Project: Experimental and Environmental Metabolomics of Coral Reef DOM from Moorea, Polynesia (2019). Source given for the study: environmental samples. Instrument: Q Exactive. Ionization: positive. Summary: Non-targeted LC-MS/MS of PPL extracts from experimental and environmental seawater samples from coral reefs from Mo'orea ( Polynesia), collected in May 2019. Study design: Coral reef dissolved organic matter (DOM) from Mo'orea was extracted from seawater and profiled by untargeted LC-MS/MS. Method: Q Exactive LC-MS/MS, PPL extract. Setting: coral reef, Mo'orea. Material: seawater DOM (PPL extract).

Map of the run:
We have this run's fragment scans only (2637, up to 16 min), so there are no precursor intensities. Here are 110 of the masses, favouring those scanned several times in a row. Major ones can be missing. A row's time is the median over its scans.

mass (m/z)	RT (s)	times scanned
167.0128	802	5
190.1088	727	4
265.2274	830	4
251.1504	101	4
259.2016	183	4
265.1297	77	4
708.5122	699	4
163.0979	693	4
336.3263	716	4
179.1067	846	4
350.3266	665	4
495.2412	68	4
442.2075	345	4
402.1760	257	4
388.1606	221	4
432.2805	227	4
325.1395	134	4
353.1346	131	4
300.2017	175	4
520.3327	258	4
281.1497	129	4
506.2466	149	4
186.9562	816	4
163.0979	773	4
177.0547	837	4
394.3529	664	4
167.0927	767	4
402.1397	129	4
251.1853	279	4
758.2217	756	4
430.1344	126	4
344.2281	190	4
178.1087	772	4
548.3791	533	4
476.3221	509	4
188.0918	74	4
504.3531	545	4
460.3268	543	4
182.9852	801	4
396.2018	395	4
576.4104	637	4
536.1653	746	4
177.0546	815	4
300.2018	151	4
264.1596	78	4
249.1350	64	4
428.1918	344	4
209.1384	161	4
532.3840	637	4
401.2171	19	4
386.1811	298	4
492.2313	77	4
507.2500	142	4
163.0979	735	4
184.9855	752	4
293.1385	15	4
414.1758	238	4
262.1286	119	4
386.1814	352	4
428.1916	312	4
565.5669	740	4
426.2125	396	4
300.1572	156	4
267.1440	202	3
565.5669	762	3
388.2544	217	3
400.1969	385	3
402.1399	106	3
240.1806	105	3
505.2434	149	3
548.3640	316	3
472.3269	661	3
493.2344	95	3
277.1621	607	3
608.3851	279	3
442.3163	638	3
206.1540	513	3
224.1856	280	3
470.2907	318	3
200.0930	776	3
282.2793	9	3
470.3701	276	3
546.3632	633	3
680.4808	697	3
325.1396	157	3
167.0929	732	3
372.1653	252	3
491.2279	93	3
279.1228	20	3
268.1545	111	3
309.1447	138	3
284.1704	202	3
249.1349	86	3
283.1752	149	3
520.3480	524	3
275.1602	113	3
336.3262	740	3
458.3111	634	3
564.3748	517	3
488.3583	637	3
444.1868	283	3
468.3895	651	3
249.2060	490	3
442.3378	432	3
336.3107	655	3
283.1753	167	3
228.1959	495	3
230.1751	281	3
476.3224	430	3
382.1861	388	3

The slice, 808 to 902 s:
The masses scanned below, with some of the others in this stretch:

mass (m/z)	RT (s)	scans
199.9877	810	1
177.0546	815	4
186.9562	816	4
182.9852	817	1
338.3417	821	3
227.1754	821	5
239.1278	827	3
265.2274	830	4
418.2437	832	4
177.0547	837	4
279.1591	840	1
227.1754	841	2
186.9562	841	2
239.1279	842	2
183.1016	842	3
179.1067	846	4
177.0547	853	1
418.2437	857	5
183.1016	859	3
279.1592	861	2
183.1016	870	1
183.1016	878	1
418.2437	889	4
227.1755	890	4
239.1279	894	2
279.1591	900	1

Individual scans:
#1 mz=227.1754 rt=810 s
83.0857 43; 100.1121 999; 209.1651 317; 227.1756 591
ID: Ion formula C12H23N2O2+; adduct and structure open. Estimated probability 1.00.

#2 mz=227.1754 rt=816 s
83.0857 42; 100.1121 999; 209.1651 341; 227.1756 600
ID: Ion formula C12H23N2O2+; adduct and structure open. Estimated probability 1.00.

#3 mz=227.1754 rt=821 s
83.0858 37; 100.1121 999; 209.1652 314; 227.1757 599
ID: Ion formula C12H23N2O2+; adduct and structure open. Estimated probability 1.00.

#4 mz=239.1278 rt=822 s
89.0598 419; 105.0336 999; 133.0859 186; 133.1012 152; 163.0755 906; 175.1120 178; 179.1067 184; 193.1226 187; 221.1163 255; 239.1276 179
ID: Likely formula C13H18O4 ([M+H]+, ion C13H19O4+). Estimated probability 0.96.

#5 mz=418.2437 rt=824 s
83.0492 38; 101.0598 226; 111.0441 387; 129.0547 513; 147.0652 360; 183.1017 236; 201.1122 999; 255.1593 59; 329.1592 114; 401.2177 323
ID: Level 3: C20H32O8 | [M+NH4]+ | (AA-BD)2 cylic or isomer | O=C1CCCCC(=O)OCCCCOC(=O)CCCCC(=O)OCCCCO1

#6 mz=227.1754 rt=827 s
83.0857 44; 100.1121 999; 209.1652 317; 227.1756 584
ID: Ion formula C12H23N2O2+; adduct and structure open. Estimated probability 1.00.

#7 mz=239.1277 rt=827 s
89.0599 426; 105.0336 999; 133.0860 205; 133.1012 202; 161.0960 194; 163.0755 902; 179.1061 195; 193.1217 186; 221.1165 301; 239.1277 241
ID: Likely formula C13H18O4 ([M+H]+, ion C13H19O4+). Estimated probability 0.97.

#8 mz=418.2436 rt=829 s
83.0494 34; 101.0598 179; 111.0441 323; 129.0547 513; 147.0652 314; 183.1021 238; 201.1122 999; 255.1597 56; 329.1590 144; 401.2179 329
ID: Formula C20H32O8, ion [M+NH4]+. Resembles (AA-BD)2 cylic (O=C1CCCCC(=O)OCCCCOC(=O)CCCCC(=O)OCCCCO1) but not peak for peak; possibly an isomer.

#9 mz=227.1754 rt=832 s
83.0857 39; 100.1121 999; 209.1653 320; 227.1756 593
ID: Ion formula C12H23N2O2+; adduct and structure open. Estimated probability 1.00.

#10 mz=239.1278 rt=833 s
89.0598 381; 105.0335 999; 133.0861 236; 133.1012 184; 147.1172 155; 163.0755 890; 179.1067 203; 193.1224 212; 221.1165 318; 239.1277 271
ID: Likely formula C13H18O4 ([M+H]+, ion C13H19O4+). Estimated probability 0.97.

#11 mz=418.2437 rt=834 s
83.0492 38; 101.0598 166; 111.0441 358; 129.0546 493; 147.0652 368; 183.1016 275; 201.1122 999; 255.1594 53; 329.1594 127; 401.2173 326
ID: Level 3: C20H32O8 | [M+NH4]+ | (AA-BD)2 cylic or isomer | O=C1CCCCC(=O)OCCCCOC(=O)CCCCC(=O)OCCCCO1

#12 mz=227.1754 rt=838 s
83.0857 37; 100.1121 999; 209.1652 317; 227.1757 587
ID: Ion formula C12H23N2O2+; adduct and structure open. Estimated probability 1.00.

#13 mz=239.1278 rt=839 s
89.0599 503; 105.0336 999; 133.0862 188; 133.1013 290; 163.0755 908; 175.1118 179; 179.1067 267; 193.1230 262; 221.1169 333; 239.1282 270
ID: Likely formula C13H18O4 ([M+H]+, ion C13H19O4+). Estimated probability 0.97.

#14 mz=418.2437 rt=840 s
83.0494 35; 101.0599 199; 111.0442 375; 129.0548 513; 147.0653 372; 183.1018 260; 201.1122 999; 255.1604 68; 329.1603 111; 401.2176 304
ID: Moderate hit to (AA-BD)2 cylic, O=C1CCCCC(=O)OCCCCOC(=O)CCCCC(=O)OCCCCO1; C20H32O8 as [M+NH4]+. The formula is firmer than the structure.

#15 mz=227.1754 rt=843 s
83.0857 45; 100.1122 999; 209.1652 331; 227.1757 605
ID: Ion formula C12H23N2O2+; adduct and structure open. Estimated probability 1.00.

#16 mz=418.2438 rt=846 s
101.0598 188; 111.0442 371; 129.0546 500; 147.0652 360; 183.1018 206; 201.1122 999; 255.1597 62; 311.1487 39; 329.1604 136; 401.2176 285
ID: [M+NH4]+ of C20H32O8. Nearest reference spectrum (AA-BD)2 cylic, O=C1CCCCC(=O)OCCCCOC(=O)CCCCC(=O)OCCCCO1; the fit is partial, so an isomer is as likely.

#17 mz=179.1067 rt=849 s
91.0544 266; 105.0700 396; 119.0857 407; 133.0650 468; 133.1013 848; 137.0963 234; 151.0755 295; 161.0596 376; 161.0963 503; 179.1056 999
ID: Ion formula C11H15O2+; adduct and structure open. Estimated probability 1.00.

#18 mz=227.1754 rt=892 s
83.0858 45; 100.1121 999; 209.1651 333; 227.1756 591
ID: Ion formula C12H23N2O2+; adduct and structure open. Estimated probability 1.00.

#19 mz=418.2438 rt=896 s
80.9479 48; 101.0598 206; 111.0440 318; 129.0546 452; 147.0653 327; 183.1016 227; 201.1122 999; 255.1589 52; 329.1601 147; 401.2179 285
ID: [M+NH4]+ of C20H32O8. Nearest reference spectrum (AA-BD)2 cylic, O=C1CCCCC(=O)OCCCCOC(=O)CCCCC(=O)OCCCCO1; the fit is partial, so an isomer is as likely.

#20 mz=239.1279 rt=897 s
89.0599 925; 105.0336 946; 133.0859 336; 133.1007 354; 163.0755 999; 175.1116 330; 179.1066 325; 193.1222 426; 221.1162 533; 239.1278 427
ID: Likely formula C13H18O4 ([M+H]+, ion C13H19O4+). Estimated probability 0.96.

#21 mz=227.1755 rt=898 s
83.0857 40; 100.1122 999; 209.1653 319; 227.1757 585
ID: Ion formula C12H23N2O2+; adduct and structure open. Estimated probability 1.00.

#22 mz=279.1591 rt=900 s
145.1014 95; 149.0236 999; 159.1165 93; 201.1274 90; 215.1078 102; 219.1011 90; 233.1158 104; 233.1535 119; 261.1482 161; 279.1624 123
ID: Ion formula C16H23O4+; adduct and structure open. Estimated probability 1.00. Class: Benzene and substituted derivatives.

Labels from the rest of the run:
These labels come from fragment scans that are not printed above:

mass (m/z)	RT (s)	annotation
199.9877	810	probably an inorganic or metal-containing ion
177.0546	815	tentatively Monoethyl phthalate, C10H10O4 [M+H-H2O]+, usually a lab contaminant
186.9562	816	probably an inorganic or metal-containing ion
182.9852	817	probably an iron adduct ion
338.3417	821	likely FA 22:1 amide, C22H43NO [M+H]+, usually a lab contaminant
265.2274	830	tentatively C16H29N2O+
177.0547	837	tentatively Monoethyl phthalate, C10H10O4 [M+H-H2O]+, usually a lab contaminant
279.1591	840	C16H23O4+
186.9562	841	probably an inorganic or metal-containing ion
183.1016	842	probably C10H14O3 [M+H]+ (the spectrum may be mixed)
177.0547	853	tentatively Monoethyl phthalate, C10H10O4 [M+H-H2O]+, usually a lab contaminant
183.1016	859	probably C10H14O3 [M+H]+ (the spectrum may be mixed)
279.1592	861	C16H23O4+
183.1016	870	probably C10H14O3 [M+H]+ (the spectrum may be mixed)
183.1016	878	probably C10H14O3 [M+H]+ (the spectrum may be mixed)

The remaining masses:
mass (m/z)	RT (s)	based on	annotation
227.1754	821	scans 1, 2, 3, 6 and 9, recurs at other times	C12H23N2O2+ (perhaps background, or a peak's tail)
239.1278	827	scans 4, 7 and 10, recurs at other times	probably C13H18O4 [M+H]+ (perhaps background, or a peak's tail)
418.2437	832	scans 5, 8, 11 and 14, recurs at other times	tentatively (AA-BD)2 cylic or an isomer, C20H32O8 [M+NH4]+, usually a lab contaminant (perhaps background, or a peak's tail)
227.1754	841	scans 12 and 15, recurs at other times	C12H23N2O2+ (perhaps background, or a peak's tail)
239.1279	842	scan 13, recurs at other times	probably C13H18O4 [M+H]+ (perhaps background, or a peak's tail)
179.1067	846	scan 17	C11H15O2+
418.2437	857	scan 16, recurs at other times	tentatively (AA-BD)2 cylic or an isomer, C20H32O8 [M+NH4]+, usually a lab contaminant (perhaps background, or a peak's tail)
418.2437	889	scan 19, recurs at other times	tentatively (AA-BD)2 cylic or an isomer, C20H32O8 [M+NH4]+, usually a lab contaminant (perhaps background, or a peak's tail)
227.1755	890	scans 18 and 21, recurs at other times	C12H23N2O2+ (perhaps background, or a peak's tail)
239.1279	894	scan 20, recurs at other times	probably C13H18O4 [M+H]+ (perhaps background, or a peak's tail)
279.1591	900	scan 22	C16H23O4+